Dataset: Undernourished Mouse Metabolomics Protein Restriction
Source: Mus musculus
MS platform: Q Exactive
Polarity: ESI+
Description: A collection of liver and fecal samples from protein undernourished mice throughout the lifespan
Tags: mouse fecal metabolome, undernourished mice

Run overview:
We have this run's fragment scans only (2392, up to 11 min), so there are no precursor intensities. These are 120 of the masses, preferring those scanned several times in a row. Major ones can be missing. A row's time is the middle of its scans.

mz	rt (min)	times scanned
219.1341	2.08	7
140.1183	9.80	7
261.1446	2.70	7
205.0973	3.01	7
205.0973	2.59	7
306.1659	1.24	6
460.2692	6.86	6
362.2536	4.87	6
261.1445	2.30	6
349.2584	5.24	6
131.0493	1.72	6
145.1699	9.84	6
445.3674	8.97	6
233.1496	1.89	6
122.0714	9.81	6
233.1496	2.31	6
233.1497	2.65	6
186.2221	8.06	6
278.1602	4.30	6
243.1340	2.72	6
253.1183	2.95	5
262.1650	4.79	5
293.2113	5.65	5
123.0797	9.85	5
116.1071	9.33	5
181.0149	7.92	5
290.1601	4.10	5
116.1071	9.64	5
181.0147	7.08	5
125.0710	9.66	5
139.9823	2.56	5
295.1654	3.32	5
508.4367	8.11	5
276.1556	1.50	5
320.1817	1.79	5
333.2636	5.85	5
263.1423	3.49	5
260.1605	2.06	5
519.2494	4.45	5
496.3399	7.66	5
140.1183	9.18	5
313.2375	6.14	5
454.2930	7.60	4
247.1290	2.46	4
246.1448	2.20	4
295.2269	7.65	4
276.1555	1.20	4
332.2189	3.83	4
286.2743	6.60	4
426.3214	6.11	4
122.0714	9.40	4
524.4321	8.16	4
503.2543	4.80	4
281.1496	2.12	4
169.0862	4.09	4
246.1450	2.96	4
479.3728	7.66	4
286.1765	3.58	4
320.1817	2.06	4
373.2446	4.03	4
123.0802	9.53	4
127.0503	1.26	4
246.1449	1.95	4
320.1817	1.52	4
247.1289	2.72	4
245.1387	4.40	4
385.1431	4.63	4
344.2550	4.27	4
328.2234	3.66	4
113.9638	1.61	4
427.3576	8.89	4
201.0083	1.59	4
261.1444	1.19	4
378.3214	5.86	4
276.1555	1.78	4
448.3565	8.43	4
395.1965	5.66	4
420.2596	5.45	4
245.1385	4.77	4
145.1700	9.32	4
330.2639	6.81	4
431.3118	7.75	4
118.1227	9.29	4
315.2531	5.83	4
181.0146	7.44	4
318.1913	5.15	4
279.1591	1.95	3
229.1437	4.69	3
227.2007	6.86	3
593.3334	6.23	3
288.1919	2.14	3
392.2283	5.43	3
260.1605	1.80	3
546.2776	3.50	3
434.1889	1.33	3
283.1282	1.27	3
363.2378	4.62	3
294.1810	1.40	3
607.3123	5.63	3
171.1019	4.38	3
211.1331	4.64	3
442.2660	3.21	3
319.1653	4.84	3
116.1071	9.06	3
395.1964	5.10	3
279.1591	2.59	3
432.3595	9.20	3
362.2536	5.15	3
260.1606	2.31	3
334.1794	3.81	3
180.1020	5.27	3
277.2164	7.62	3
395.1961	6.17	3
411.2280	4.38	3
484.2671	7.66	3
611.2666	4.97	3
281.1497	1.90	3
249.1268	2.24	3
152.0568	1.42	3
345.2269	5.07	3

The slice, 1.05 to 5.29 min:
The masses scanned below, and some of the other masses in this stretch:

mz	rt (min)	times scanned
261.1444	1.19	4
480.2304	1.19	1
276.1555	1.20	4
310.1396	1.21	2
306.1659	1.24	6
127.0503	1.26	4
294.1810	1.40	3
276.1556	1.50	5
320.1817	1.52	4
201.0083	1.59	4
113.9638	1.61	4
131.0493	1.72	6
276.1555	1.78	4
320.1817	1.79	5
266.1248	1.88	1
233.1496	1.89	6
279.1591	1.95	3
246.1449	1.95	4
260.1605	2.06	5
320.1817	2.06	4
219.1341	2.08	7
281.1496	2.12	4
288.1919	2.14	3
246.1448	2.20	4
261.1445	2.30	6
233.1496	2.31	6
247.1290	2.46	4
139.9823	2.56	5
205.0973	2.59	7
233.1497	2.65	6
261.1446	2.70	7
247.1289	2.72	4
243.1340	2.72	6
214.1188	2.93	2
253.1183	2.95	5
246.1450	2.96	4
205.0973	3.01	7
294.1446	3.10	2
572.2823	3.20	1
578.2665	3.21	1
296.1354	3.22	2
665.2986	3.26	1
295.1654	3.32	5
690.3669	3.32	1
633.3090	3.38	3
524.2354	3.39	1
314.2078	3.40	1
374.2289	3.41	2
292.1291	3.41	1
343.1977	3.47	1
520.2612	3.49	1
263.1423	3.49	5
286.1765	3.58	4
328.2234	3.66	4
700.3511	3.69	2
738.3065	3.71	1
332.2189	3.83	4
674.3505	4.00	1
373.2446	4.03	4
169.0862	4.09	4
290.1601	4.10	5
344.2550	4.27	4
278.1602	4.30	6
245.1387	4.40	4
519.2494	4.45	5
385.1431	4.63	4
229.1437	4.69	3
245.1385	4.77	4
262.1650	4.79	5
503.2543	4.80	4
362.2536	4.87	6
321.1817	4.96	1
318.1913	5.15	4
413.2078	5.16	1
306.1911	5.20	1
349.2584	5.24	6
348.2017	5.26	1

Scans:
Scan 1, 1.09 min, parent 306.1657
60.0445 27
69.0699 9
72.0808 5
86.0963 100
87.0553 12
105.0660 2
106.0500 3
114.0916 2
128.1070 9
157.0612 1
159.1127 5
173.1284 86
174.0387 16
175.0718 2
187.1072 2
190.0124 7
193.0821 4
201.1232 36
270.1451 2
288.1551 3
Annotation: Likely formula C12H23N3O6 ([M+H]+, ion C12H24N3O6+). Estimated probability 0.96. Likely class: Polypeptides.
Ranked candidates for C12H23N3O6 [M+H]+: Leu-Ser-Ser, CC(C)CC(N)C(=O)NC(CO)C(=O)NC(CO)C(=O)O, p=0.39; Ile-Ser-Ser, CCC(C)C(N)C(=O)NC(CO)C(=O)NC(CO)C(=O)O, p=0.08; something else, p=0.53
Peak formulas, by exact mass: 60.0445 = C2H6NO+; 69.0699 = C5H9+; 72.0808 = C4H10N+; 86.0963 = C5H12N+; 87.0553 = C3H7N2O+; 128.1070 = C7H14NO+ (loss of C5H10N2O5); 159.1127 = C7H15N2O2+ (loss of C5H9NO4); 173.1284 = C8H17N2O2+ (loss of C4H7NO4); 174.0387 = C6H8NO5+ (loss of C6H16N2O); 193.0821 = C6H13N2O5+ (loss of C6H11NO); 201.1232 = C9H17N2O3+ (loss of C3H7NO3)

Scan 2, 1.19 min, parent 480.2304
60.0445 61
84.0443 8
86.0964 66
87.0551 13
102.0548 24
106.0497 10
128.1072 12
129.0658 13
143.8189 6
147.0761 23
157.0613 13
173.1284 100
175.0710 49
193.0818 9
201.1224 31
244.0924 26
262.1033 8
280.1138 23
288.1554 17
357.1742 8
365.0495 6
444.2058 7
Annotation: Likely formula C18H33N5O10 ([M+H]+, ion C18H34N5O10+). Estimated probability 0.99. Likely class: Polypeptides.
Ranked candidates for C18H33N5O10 [M+H]+: CC(C)CC(NC(=O)C(N)CO)C(=O)NC(CO)C(=O)NC(CO)C(=O)NC(CO)C(=O)O, p=0.19; CCC(C)C(NC(=O)C(N)CO)C(=O)NC(CO)C(=O)NC(CO)C(=O)NC(CO)C(=O)O (in silico), p=0.04; something else, p=0.77
Peak formulas, by exact mass: 60.0445 = C2H6NO+; 84.0443 = C4H6NO+; 86.0964 = C5H12N+; 87.0551 = C3H7N2O+; 102.0548 = C4H8NO2+; 106.0497 = C3H8NO3+; 128.1072 = C7H14NO+; 129.0658 = C5H9N2O2+; 147.0761 = C5H11N2O3+; 157.0613 = C6H9N2O3+; 173.1284 = C8H17N2O2+; 175.0710 = C6H11N2O4+; 193.0818 = C6H13N2O5+; 201.1224 = C9H17N2O3+; 244.0924 = C9H14N3O5+; 262.1033 = C9H16N3O6+; 280.1138 = C9H18N3O7+; 288.1554 = C12H22N3O5+ (loss of C6H12N2O5)

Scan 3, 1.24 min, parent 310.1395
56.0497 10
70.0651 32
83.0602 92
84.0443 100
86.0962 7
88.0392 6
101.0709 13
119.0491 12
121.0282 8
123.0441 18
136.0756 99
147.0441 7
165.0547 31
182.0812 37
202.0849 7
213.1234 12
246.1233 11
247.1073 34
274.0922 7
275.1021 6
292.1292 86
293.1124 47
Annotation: Ion formula C14H20N3O5+; adduct and structure open. Estimated probability 1.00. Likely class: Carboxylic acids and derivatives.
Peak formulas, by exact mass: 56.0497 = C3H6N+; 70.0651 = C4H8N+; 83.0602 = C4H7N2+; 84.0443 = C4H6NO+; 86.0962 = C5H12N+; 88.0392 = C3H6NO2+; 101.0709 = C4H9N2O+; 119.0491 = C8H7O+ (loss of C6H13N3O4); 121.0282 = C7H5O2+ (loss of C7H15N3O3); 123.0441 = C7H7O2+ (loss of C7H13N3O3); 136.0756 = C8H10NO+ (loss of C6H10N2O4); 147.0441 = C9H7O2+ (loss of C5H13N3O3); 165.0547 = C9H9O3+ (loss of C5H11N3O2); 182.0812 = C9H12NO3+ (loss of C5H8N2O2); 213.1234 = C10H17N2O3+ (loss of C4H3NO2); 246.1233 = C13H16N3O2+ (loss of CH2O2 + H2O); 247.1073 = C13H15N2O3+ (loss of CH5NO2); 275.1021 = C14H15N2O4+ (loss of H2O + NH3); 292.1292 = C14H18N3O4+ (loss of H2O); 293.1124 = C14H17N2O5+ (loss of NH3)

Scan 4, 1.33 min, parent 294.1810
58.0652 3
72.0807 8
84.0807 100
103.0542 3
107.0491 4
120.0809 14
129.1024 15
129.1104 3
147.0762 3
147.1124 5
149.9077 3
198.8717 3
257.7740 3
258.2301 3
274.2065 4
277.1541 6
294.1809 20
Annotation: Ion formula C15H24N3O3+; adduct and structure open. Estimated probability 1.00. Likely class: Carboxylic acids and derivatives.
Peak formulas, by exact mass: 72.0807 = C4H10N+; 84.0807 = C5H10N+; 120.0809 = C8H10N+ (loss of C7H14N2O3); 129.1024 = C6H13N2O+ (loss of C9H11NO2); 147.1124 = C6H15N2O2+ (loss of C9H9NO); 277.1541 = C15H21N2O3+ (loss of NH3); 294.1809 = precursor

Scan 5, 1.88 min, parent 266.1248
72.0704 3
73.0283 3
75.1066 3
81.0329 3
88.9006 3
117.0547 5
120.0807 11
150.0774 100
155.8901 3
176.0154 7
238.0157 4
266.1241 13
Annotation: Likely formula C11H15N5O3 ([M+H]+, ion C11H16N5O3+). Estimated probability 0.97.
Ranked candidates for C11H15N5O3 [M+H]+: N6-Methyl-deoxyadenosine, CNc1ncnc2c1ncn2C1CC(O)C(CO)O1, p=0.18; something else, p=0.82
Peak formulas, by exact mass: 117.0547 = C5H9O3+ (loss of C6H7N5); 120.0807 = C8H10N+ (loss of C3H6N4O3); 150.0774 = C6H8N5+ (loss of C5H8O3); 266.1241 = precursor

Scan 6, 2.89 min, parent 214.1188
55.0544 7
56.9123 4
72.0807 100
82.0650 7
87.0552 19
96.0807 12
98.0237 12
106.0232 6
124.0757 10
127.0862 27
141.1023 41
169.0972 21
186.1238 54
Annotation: Ion formula C9H16N3O3+; adduct and structure open. Estimated probability 0.97. Likely class: Carboxylic acids and derivatives.
Peak formulas, by exact mass: 55.0544 = C4H7+ (loss of C5H9N3O3); 72.0807 = C4H10N+ (loss of C5H6N2O3); 82.0650 = C5H8N+ (loss of C4H8N2O3); 87.0552 = C3H7N2O+ (loss of C6H9NO2); 96.0807 = C6H10N+ (loss of C3H6N2O3); 98.0237 = C4H4NO2+ (loss of C5H12N2O); 124.0757 = C7H10NO+ (loss of C2H6N2O2); 127.0862 = C6H11N2O+ (loss of C3H5NO2); 141.1023 = C7H13N2O+ (loss of C2H3NO2); 169.0972 = C8H13N2O2+ (loss of CH3NO); 186.1238 = C8H16N3O2+ (loss of CO)

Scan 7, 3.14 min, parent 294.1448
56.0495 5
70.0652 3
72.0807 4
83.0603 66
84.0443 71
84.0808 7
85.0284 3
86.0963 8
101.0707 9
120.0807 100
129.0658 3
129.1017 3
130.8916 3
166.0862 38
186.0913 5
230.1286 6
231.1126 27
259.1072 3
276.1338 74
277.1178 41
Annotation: Ion formula C14H20N3O4+; adduct and structure open. Estimated probability 1.00. Likely class: Carboxylic acids and derivatives.
Peak formulas, by exact mass: 56.0495 = C3H6N+; 83.0603 = C4H7N2+; 84.0443 = C4H6NO+; 84.0808 = C5H10N+; 86.0963 = C5H12N+; 101.0707 = C4H9N2O+ (loss of C10H11NO3); 120.0807 = C8H10N+ (loss of C6H10N2O4); 166.0862 = C9H12NO2+ (loss of C5H8N2O2); 186.0913 = C12H12NO+ (loss of C2H8N2O3); 230.1286 = C13H16N3O+ (loss of CH2O2 + H2O); 231.1126 = C13H15N2O2+ (loss of CH5NO2); 276.1338 = C14H18N3O3+ (loss of H2O); 277.1178 = C14H17N2O4+ (loss of NH3)

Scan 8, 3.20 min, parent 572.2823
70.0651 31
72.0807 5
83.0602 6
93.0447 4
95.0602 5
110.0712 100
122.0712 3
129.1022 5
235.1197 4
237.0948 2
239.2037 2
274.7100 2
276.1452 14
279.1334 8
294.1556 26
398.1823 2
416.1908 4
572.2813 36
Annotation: Likely formula C27H37N7O7 ([M+H]+, ion C27H38N7O7+). Estimated probability 1.00. Likely class: Polypeptides.
Ranked candidates for C27H37N7O7 [M+H]+: CC(C)C(NC(=O)CN)C(=O)NC(Cc1cnc[nH]1)C(=O)N1CCCC1C(=O)NC(Cc1ccc(O)cc1)C(=O)O (in silico), p=0.22; something else, p=0.78
Peak formulas, by exact mass: 70.0651 = C4H8N+; 72.0807 = C4H10N+; 83.0602 = C4H7N2+; 93.0447 = C5H5N2+; 95.0602 = C5H7N2+; 110.0712 = C5H8N3+; 129.1022 = C6H13N2O+; 235.1197 = C11H15N4O2+; 276.1452 = C13H18N5O2+; 279.1334 = C14H19N2O4+; 294.1556 = C13H20N5O3+; 572.2813 = precursor

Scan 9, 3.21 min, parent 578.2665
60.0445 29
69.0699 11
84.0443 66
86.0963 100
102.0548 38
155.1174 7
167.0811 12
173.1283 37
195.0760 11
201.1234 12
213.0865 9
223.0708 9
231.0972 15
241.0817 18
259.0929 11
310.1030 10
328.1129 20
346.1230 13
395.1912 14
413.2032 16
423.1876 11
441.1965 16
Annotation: Likely formula C23H39N5O12 ([M+H]+, ion C23H40N5O12+). Estimated probability 0.94. Likely class: Polypeptides.
Ranked candidates for C23H39N5O12 [M+H]+: CCC(C)C(NC(=O)C(CO)NC(=O)C(CCC(=O)O)NC(=O)C(N)CCC(=O)O)C(=O)NC(C(=O)O)C(C)O (in silico), p=0.10; something else, p=0.90
Peak formulas, by exact mass: 60.0445 = C2H6NO+; 69.0699 = C5H9+; 84.0443 = C4H6NO+; 86.0963 = C5H12N+; 102.0548 = C4H8NO2+; 155.1174 = C8H15N2O+; 167.0811 = C8H11N2O2+; 173.1283 = C8H17N2O2+; 195.0760 = C9H11N2O3+; 201.1234 = C9H17N2O3+; 213.0865 = C9H13N2O4+; 223.0708 = C10H11N2O4+; 231.0972 = C9H15N2O5+; 241.0817 = C10H13N2O5+; 259.0929 = C10H15N2O6+; 310.1030 = C13H16N3O6+; 328.1129 = C13H18N3O7+; 413.2032 = C18H29N4O7+ (loss of C5H11NO5); 423.1876 = C21H29NO8+•

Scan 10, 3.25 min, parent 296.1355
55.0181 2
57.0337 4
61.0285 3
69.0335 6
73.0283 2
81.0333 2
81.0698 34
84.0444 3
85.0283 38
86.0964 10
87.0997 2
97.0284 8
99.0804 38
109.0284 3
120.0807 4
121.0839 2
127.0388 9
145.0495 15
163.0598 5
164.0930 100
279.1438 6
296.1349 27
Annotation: Likely formula C12H17N5O4 ([M+H]+, ion C12H18N5O4+). Estimated probability 0.77.
Ranked candidates for C12H17N5O4 [M+H]+: N6,N6-Dimethyladenosine, CN(C)c1ncnc2c1ncn2C1OC(CO)C(O)C1O, p=0.33; something else, p=0.67
Peak formulas, by exact mass: 57.0337 = C3H5O+; 69.0335 = C4H5O+; 81.0698 = C6H9+; 85.0283 = C4H5O2+; 86.0964 = C5H12N+; 97.0284 = C5H5O2+ (loss of C7H13N5O2); 99.0804 = C6H11O+ (loss of C6H7N5O3); 120.0807 = C8H10N+ (loss of C4H8N4O4); 127.0388 = C6H7O3+ (loss of C6H11N5O); 145.0495 = C6H9O4+ (loss of C6H9N5); 164.0930 = C7H10N5+ (loss of C5H8O4); 296.1349 = precursor

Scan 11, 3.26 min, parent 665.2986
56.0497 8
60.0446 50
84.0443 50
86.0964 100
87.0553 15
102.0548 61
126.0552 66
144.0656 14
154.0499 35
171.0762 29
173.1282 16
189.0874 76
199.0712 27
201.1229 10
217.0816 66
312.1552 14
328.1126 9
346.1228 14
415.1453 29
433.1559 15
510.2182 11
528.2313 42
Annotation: Likely formula C26H44N6O14 ([M+H]+, ion C26H45N6O14+). Estimated probability 0.94. Likely class: Polypeptides.
Peak formulas, by exact mass: 56.0497 = C3H6N+; 60.0446 = C2H6NO+; 84.0443 = C4H6NO+; 86.0964 = C5H12N+; 87.0553 = C3H7N2O+; 102.0548 = C4H8NO2+; 126.0552 = C6H8NO2+; 144.0656 = C6H10NO3+; 154.0499 = C7H8NO3+; 171.0762 = C7H11N2O3+; 173.1282 = C8H17N2O2+; 199.0712 = C8H11N2O4+; 201.1229 = C9H17N2O3+; 217.0816 = C8H13N2O5+; 312.1552 = C14H22N3O5+; 510.2182 = C21H36NO13+ (loss of C5H9N5O)

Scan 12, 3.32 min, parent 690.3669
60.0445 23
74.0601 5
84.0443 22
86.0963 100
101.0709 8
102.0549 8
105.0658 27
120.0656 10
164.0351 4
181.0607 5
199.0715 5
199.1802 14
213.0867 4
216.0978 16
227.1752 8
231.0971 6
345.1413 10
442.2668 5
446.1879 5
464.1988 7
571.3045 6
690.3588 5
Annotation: Likely formula C29H51N7O12 ([M+H]+, ion C29H52N7O12+). Estimated probability 0.97.
Peak formulas, by exact mass: 60.0445 = C2H6NO+; 74.0601 = C3H8NO+; 84.0443 = C4H6NO+; 86.0963 = C5H12N+; 101.0709 = C4H9N2O+; 102.0549 = C4H8NO2+; 105.0658 = C3H9N2O2+; 120.0656 = C4H10NO3+; 181.0607 = C8H9N2O3+; 199.0715 = C8H11N2O4+; 199.1802 = C11H23N2O+; 213.0867 = C9H13N2O4+; 216.0978 = C8H14N3O4+; 227.1752 = C12H23N2O2+; 231.0971 = C9H15N2O5+; 442.2668 = C20H36N5O6+; 446.1879 = C17H28N5O9+; 464.1988 = C17H30N5O10+; 690.3588 = precursor

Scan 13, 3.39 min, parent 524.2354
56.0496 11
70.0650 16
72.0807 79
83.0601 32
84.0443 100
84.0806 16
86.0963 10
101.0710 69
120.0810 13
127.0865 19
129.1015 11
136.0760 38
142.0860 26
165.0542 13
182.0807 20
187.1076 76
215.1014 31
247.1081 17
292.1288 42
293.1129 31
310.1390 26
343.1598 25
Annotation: Likely formula C23H33N5O9 ([M+H]+, ion C23H34N5O9+). Estimated probability 1.00. Likely class: Polypeptides.
Ranked candidates for C23H33N5O9 [M+H]+: CC(C)C(NC(=O)C(N)CC(=O)O)C(=O)NC(CCC(N)=O)C(=O)NC(Cc1ccc(O)cc1)C(=O)O (in silico), p=0.22; something else, p=0.78
Peak formulas, by exact mass: 56.0496 = C3H6N+; 70.0650 = C4H8N+; 72.0807 = C4H10N+; 83.0601 = C4H7N2+; 84.0443 = C4H6NO+; 84.0806 = C5H10N+; 86.0963 = C5H12N+; 101.0710 = C4H9N2O+; 120.0810 = C8H10N+; 127.0865 = C6H11N2O+; 129.1015 = C6H13N2O+; 136.0760 = C8H10NO+; 142.0860 = C7H12NO2+; 165.0542 = C9H9O3+; 182.0807 = C9H12NO3+; 187.1076 = C8H15N2O3+; 215.1014 = C7H13N5O3+•; 247.1081 = C13H15N2O3+; 292.1288 = C14H18N3O4+; 293.1129 = C14H17N2O5+; 310.1390 = C14H20N3O5+; 343.1598 = C14H23N4O6+ (loss of C9H11NO3)

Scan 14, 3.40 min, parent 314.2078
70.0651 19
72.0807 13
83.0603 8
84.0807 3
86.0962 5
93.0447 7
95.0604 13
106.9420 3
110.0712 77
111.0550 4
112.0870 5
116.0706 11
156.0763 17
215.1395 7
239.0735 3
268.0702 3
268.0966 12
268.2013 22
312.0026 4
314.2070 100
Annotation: Ion formula probably C15H28N3O4+. Estimated probability 0.57.
Peak formulas, by exact mass: 70.0651 = C4H8N+; 72.0807 = C4H10N+; 83.0603 = C4H7N2+; 84.0807 = C5H10N+; 86.0962 = C5H12N+; 93.0447 = C5H5N2+; 95.0604 = C5H7N2+; 110.0712 = C5H8N3+; 111.0550 = C5H7N2O+; 112.0870 = C5H10N3+; 116.0706 = C5H10NO2+ (loss of C10H18N2O2); 156.0763 = C6H10N3O2+ (loss of C9H18O2); 215.1395 = C10H19N2O3+ (loss of C5H9NO); 268.2013 = C14H26N3O2+ (loss of CH2O2); 314.2070 = precursor

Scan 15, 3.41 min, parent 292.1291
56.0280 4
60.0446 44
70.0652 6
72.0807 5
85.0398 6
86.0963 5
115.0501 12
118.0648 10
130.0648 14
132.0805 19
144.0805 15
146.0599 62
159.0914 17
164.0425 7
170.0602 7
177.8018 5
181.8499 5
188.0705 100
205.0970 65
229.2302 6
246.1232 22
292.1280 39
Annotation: Ion formula C14H18N3O4+; adduct and structure open. Estimated probability 1.00. Likely class: Carboxylic acids and derivatives.
Peak formulas, by exact mass: 60.0446 = C2H6NO+; 70.0652 = C4H8N+; 72.0807 = C4H10N+; 85.0398 = C3H5N2O+; 86.0963 = C5H12N+; 115.0501 = C4H7N2O2+ (loss of C10H11NO2); 118.0648 = C8H8N+ (loss of C6H10N2O4); 130.0648 = C9H8N+ (loss of C5H10N2O4); 132.0805 = C9H10N+ (loss of C5H8N2O4); 144.0805 = C10H10N+ (loss of C4H8N2O4); 146.0599 = C9H8NO+ (loss of C5H10N2O3); 159.0914 = C10H11N2+ (loss of C4H7NO4); 170.0602 = C11H8NO+ (loss of C3H10N2O3); 188.0705 = C11H10NO2+ (loss of C3H8N2O2); 205.0970 = C11H13N2O2+ (loss of C3H5NO2); 246.1232 = C13H16N3O2+ (loss of CH2O2); 292.1280 = precursor

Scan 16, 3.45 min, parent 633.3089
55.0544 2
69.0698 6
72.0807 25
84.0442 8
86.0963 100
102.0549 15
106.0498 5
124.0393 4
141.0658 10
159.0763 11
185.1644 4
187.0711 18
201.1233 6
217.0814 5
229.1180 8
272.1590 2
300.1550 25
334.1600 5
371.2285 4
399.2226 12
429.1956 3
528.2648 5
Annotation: Likely formula C26H44N6O12 ([M+H]+, ion C26H45N6O12+). Estimated probability 0.98. Likely class: Carboxylic acids and derivatives.
Ranked candidates for C26H44N6O12 [M+H]+: CCC(C)C(NC(=O)C(CCC(=O)O)NC(=O)CN)C(=O)NC(C(=O)NC(CCC(=O)O)C(=O)NC(CO)C(=O)O)C(C)C (in silico), p=0.15; something else, p=0.85
Peak formulas, by exact mass: 69.0698 = C5H9+; 72.0807 = C4H10N+; 84.0442 = C4H6NO+; 86.0963 = C5H12N+; 102.0549 = C4H8NO2+; 106.0498 = C3H8NO3+; 141.0658 = C6H9N2O2+; 159.0763 = C6H11N2O3+; 185.1644 = C10H21N2O+; 187.0711 = C7H11N2O4+; 201.1233 = C9H17N2O3+; 217.0814 = C8H13N2O5+; 229.1180 = C10H17N2O4+; 300.1550 = C13H22N3O5+; 334.1600 = C13H24N3O7+; 528.2648 = C23H38N5O9+ (loss of C3H7NO3)

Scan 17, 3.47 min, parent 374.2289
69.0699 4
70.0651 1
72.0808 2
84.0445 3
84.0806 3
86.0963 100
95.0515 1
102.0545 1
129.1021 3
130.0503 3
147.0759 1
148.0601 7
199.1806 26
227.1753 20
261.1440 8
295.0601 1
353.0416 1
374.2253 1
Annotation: [M+H]+ of C17H31N3O6; a weak lead is Ile-Ile-Glu, CCC(C)C(N)C(=O)NC(C(=O)NC(CCC(=O)O)C(=O)O)C(C)CC or something close to it. Estimated probability 0.51.
Ranked candidates for C17H31N3O6 [M+H]+: Ile-Ile-Glu, CCC(C)C(N)C(=O)NC(C(=O)NC(CCC(=O)O)C(=O)O)C(C)CC, p=0.17; Leu-Leu-Glu, CC(C)CC(N)C(=O)NC(CC(C)C)C(=O)NC(CCC(=O)O)C(=O)O, p=0.10; Ile-Leu-Glu, CCC(C)C(N)C(=O)NC(CC(C)C)C(=O)NC(CCC(=O)O)C(=O)O, p=0.07; Leu-Ile-Glu, CCC(C)C(NC(=O)C(N)CC(C)C)C(=O)NC(CCC(=O)O)C(=O)O, p=0.05; something else, p=0.61
Peak formulas, by exact mass: 69.0699 = C5H9+; 86.0963 = C5H12N+; 148.0601 = C5H10NO4+; 199.1806 = C11H23N2O+ (loss of C6H9NO5); 227.1753 = C12H23N2O2+ (loss of C5H9NO4); 261.1440 = C11H21N2O5+ (loss of C6H11NO); 374.2253 = precursor

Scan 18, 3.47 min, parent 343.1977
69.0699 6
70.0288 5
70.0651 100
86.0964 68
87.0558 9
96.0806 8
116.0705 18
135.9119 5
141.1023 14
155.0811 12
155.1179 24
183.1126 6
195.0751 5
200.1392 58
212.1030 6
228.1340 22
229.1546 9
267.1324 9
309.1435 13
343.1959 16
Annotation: Likely formula C15H26N4O5 ([M+H]+, ion C15H27N4O5+). Estimated probability 0.97. Likely class: Carboxylic acids and derivatives.
Ranked candidates for C15H26N4O5 [M+H]+: Asn-Ile-Pro, CCC(C)C(NC(=O)C(N)CC(N)=O)C(=O)N1CCCC1C(=O)O, p=0.27; Asn-Leu-Pro, CC(C)CC(NC(=O)C(N)CC(N)=O)C(=O)N1CCCC1C(=O)O, p=0.09; something else, p=0.64
Peak formulas, by exact mass: 69.0699 = C5H9+; 70.0288 = C3H4NO+; 70.0651 = C4H8N+; 86.0964 = C5H12N+; 87.0558 = C3H7N2O+; 96.0806 = C6H10N+; 116.0705 = C5H10NO2+; 141.1023 = C7H13N2O+; 155.0811 = C7H11N2O2+ (loss of C8H16N2O3); 155.1179 = C8H15N2O+ (loss of C7H12N2O4); 183.1126 = C9H15N2O2+ (loss of C6H12N2O3); 200.1392 = C9H18N3O2+ (loss of C6H9NO3); 212.1030 = C9H14N3O3+ (loss of C6H13NO2); 228.1340 = C10H18N3O3+ (loss of C5H9NO2); 229.1546 = C11H21N2O3+ (loss of C4H6N2O2); 343.1959 = precursor

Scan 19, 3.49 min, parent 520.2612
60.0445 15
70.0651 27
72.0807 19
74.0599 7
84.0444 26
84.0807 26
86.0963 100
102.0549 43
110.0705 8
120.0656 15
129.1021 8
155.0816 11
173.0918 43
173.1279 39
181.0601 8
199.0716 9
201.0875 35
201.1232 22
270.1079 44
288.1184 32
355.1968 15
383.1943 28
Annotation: [M+H]+ of C21H37N5O10; a weak lead is CCC(C)C(NC(=O)C(CO)NC(=O)C(C)NC(=O)C(NC(=O)C(N)CCC(=O)O)C(C)O)C(=O)O or something close to it. Estimated probability 0.52.
Peak formulas, by exact mass: 60.0445 = C2H6NO+; 70.0651 = C4H8N+; 72.0807 = C4H10N+; 74.0599 = C3H8NO+; 84.0444 = C4H6NO+; 84.0807 = C5H10N+; 86.0963 = C5H12N+; 102.0549 = C4H8NO2+; 110.0705 = C5H8N3+; 120.0656 = C4H10NO3+; 129.1021 = C6H13N2O+; 155.0816 = C7H11N2O2+; 173.0918 = C7H13N2O3+; 173.1279 = C8H17N2O2+; 181.0601 = C8H9N2O3+; 199.0716 = C8H11N2O4+; 201.0875 = C8H13N2O4+; 201.1232 = C9H17N2O3+; 270.1079 = C11H16N3O5+; 288.1184 = C11H18N3O6+

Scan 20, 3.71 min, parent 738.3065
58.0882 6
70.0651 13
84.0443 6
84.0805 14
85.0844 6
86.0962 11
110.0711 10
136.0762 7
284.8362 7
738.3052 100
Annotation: Likely formula C30H49N7O12 ([M+K]+, ion C30H49KN7O12+). This ion alone may not settle the call. Estimated probability 0.74.
Peak formulas, by exact mass: 70.0651 = C4H8N+; 84.0443 = C4H6NO+; 84.0805 = C5H10N+; 86.0962 = C5H12N+; 110.0711 = C5H8N3+; 136.0762 = C8H10NO+; 738.3052 = precursor

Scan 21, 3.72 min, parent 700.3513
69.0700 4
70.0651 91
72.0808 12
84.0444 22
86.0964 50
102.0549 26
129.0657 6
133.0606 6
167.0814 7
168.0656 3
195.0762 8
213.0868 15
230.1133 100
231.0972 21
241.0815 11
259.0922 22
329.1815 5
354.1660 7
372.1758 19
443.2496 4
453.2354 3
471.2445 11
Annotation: Appears at about the same time as scan 20, and together they fit one molecule, C30H49N7O12, as [M+K]+ there and [M+H]+ here. [M+H]+ of C30H49N7O12; a weak lead is CCC(C)C(NC(=O)C(CCC(=O)O)NC(=O)C(N)CCC(=O)O)C(=O)NC(C(=O)N1CCCC1C(=O)NC(CC(N)=O)C(=O)O)C(C)C or something close to it. Estimated probability 0.54. Likely class: Carboxylic acids and derivatives.
Peak formulas, by exact mass: 70.0651 = C4H8N+; 72.0808 = C4H10N+; 84.0444 = C4H6NO+; 86.0964 = C5H12N+; 102.0549 = C4H8NO2+; 129.0657 = C5H9N2O2+; 133.0606 = C4H9N2O3+; 167.0814 = C8H11N2O2+; 195.0762 = C9H11N2O3+; 213.0868 = C9H13N2O4+; 230.1133 = C9H16N3O4+; 231.0972 = C9H15N2O5+; 241.0815 = C10H13N2O5+; 259.0922 = C10H15N2O6+; 372.1758 = C16H26N3O7+

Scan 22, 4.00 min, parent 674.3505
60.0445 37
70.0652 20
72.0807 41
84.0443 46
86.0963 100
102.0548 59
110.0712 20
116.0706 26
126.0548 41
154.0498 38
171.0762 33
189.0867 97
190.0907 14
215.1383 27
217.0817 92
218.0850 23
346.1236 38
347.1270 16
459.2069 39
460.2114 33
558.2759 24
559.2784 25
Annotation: Ion formula probably C32H48N7O9+. This ion alone may not settle the call. Estimated probability 0.52.
Peak formulas, by exact mass: 60.0445 = C2H6NO+; 70.0652 = C4H8N+; 72.0807 = C4H10N+; 84.0443 = C4H6NO+; 86.0963 = C5H12N+; 102.0548 = C4H8NO2+; 110.0712 = C5H8N3+; 116.0706 = C5H10NO2+; 126.0548 = C6H8NO2+; 154.0498 = C7H8NO3+; 171.0762 = C7H11N2O3+; 189.0867 = C7H13N2O4+; 215.1383 = C10H19N2O3+; 217.0817 = C8H13N2O5+

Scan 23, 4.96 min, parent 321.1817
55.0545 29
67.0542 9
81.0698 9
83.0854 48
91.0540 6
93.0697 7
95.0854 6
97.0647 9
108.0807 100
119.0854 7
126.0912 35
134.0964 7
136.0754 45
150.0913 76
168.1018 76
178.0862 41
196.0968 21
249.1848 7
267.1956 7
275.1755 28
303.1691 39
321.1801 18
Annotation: Likely formula C17H24N2O4 ([M+H]+, ion C17H25N2O4+). Estimated probability 0.89.
Peak formulas, by exact mass: 55.0545 = C4H7+; 67.0542 = C5H7+; 81.0698 = C6H9+; 83.0854 = C6H11+; 91.0540 = C7H7+; 93.0697 = C7H9+; 95.0854 = C7H11+; 97.0647 = C6H9O+; 108.0807 = C7H10N+; 119.0854 = C9H11+; 126.0912 = C7H12NO+ (loss of C10H13NO3); 134.0964 = C9H12N+ (loss of C8H13NO4); 136.0754 = C8H10NO+ (loss of C9H15NO3); 150.0913 = C9H12NO+ (loss of C8H13NO3); 168.1018 = C9H14NO2+ (loss of C8H11NO2); 178.0862 = C10H12NO2+ (loss of C7H13NO2); 196.0968 = C10H14NO3+ (loss of C7H11NO); 249.1848 = C16H25O2+ (loss of CN2O2); 275.1755 = C16H23N2O2+ (loss of CH2O2); 303.1691 = C17H23N2O3+ (loss of H2O); 321.1801 = precursor

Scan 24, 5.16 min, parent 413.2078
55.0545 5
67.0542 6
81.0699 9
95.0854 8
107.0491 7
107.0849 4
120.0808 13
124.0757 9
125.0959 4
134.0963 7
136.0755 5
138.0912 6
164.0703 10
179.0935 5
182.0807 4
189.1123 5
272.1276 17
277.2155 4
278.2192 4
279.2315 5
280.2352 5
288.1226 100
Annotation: Ion formula probably C23H29N2O5+. This scan alone may not settle the call. Estimated probability 0.75.
Peak formulas, by exact mass: 55.0545 = C4H7+; 67.0542 = C5H7+; 81.0699 = C6H9+; 95.0854 = C7H11+; 107.0491 = C7H7O+; 120.0808 = C8H10N+; 124.0757 = C7H10NO+; 125.0959 = C8H13O+; 134.0963 = C9H12N+; 136.0755 = C8H10NO+; 138.0912 = C8H12NO+; 164.0703 = C9H10NO2+; 182.0807 = C9H12NO3+; 189.1123 = C9H17O4+; 272.1276 = C16H18NO3+ (loss of C7H11NO2); 288.1226 = C16H18NO4+ (loss of C7H11NO)

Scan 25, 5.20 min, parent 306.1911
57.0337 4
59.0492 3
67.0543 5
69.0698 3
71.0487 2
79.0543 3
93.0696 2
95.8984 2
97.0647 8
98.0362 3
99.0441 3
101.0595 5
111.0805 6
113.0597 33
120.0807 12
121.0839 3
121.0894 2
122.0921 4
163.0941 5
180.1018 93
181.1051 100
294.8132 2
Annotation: Ion formula probably C14H28NO6+. Much of the strong signal is not assigned to this ion.

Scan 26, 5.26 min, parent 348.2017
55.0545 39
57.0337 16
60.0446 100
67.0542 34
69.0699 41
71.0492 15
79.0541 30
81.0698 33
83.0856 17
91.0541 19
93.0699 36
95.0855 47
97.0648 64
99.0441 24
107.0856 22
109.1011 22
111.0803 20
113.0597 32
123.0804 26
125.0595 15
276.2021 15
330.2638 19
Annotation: Ranked ion formulas (unconfirmed): C16H30NO7+ 0.89. If C16H30NO7+: peaks explained: 125.0595 C7H9O2+, 123.0804 C8H11O+, 113.0597 C6H9O2+, 111.0803 C7H11O+, 109.1011 C8H13+, 107.0856 C8H11+, 99.0441 C5H7O2+, 97.0648 C6H9O+, 95.0855 C7H11+, 93.0699 C7H9+, 91.0541 C7H7+, 83.0856 C6H11+, 81.0698 C6H9+, 79.0541 C6H7+, 71.0492 C4H7O+, 69.0699 C5H9+, 67.0542 C5H7+, 57.0337 C3H5O+, 55.0545 C4H7+.

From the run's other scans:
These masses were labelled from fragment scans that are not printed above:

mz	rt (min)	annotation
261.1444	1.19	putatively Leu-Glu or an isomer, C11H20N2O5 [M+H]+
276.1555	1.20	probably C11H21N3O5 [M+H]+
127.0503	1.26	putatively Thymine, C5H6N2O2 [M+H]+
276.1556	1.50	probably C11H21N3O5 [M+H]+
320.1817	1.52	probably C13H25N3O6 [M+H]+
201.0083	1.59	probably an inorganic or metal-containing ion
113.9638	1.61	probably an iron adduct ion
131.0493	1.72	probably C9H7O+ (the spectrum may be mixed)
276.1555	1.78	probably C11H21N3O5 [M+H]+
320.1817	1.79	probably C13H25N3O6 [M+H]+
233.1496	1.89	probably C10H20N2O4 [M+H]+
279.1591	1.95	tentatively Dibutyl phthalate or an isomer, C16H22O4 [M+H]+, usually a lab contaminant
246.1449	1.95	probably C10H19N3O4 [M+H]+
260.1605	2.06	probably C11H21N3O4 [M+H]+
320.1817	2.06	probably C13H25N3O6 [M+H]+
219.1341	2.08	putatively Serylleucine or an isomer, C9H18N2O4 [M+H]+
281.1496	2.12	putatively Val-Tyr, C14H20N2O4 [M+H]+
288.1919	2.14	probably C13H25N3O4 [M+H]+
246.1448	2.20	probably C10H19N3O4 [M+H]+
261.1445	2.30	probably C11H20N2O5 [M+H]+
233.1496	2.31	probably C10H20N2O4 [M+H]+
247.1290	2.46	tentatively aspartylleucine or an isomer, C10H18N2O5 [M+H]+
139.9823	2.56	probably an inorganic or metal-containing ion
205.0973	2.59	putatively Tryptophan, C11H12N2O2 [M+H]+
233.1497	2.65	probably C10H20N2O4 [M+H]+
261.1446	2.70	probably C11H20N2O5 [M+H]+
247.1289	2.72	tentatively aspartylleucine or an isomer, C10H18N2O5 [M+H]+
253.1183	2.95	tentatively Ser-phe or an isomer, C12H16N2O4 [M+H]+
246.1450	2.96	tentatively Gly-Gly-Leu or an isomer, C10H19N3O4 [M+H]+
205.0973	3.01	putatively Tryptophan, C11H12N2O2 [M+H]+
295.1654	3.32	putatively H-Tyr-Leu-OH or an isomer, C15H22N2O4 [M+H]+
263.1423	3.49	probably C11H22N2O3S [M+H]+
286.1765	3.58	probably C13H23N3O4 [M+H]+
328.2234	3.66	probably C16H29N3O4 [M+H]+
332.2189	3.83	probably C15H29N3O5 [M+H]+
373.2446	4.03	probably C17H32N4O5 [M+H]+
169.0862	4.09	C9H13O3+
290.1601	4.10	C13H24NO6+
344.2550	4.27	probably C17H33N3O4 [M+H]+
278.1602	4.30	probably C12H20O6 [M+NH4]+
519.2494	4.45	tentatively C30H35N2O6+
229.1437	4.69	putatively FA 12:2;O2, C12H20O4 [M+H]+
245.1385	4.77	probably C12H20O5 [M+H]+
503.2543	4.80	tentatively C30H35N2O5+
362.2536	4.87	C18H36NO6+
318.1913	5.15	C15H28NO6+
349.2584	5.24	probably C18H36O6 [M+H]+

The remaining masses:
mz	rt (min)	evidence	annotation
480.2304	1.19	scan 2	probably C18H33N5O10 [M+H]+
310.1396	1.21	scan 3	C14H20N3O5+
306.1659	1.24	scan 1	probably C12H23N3O6 [M+H]+
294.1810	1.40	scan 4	C15H24N3O3+
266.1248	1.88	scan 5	probably C11H15N5O3 [M+H]+
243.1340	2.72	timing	probably [M+H-H2O]+ of the molecule that gives 261.1446 (C11H20N2O5)
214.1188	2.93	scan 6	C9H16N3O3+
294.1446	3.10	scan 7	C14H20N3O4+
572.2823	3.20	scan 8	probably C27H37N7O7 [M+H]+
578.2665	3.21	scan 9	probably C23H39N5O12 [M+H]+
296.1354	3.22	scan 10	probably C12H17N5O4 [M+H]+
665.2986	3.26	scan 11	probably C26H44N6O14 [M+H]+
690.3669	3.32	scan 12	probably C29H51N7O12 [M+H]+
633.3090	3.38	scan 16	probably C26H44N6O12 [M+H]+
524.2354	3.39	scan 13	probably C23H33N5O9 [M+H]+
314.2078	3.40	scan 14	tentatively C15H28N3O4+
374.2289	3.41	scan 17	tentatively Ile-Ile-Glu or an isomer, C17H31N3O6 [M+H]+
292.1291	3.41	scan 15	C14H18N3O4+
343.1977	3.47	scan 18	probably C15H26N4O5 [M+H]+
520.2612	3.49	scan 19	tentatively CCC(C)C(NC(=O)C(CO)NC(=O)C(C)NC(=O)C(NC(=O)C(N)CCC(=O)O)C(C)O)C(=O)O or an isomer, C21H37N5O10 [M+H]+
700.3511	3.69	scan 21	tentatively CCC(C)C(NC(=O)C(CCC(=O)O)NC(=O)C(N)CCC(=O)O)C(=O)NC(C(=O)N1CCCC1C(=O)NC(CC(N)=O)C(=O)O)C(C)C or an isomer, C30H49N7O12 [M+H]+
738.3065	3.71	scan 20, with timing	probably [M+K]+ of the molecule that gives 700.3511 (C30H49N7O12)
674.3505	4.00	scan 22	tentatively C32H48N7O9+
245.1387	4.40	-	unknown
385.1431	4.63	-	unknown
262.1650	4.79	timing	probably [M+NH4]+ of the molecule that gives 245.1385 (C12H20O5)
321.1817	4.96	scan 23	probably C17H24N2O4 [M+H]+
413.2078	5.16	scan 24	tentatively C23H29N2O5+
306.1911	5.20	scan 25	tentatively C14H28NO6+ (the spectrum may be mixed)
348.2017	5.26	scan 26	unknown

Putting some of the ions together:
- At 2.70 min, 2 masses probably come from one molecule, C11H20N2O5: 261.1446 [M+H]+ and 243.1340 [M+H-H2O]+.
- At 3.69 min, 2 masses probably come from one molecule, tentatively CCC(C)C(NC(=O)C(CCC(=O)O)NC(=O)C(N)CCC(=O)O)C(=O)NC(C(=O)N1CCCC1C(=O)NC(CC(N)=O)C(=O)O)C(C)C or an isomer (C30H49N7O12): 700.3511 [M+H]+ and 738.3065 [M+K]+.
- At 4.77 min, 2 masses probably come from one molecule, C12H20O5: 245.1385 [M+H]+ and 262.1650 [M+NH4]+.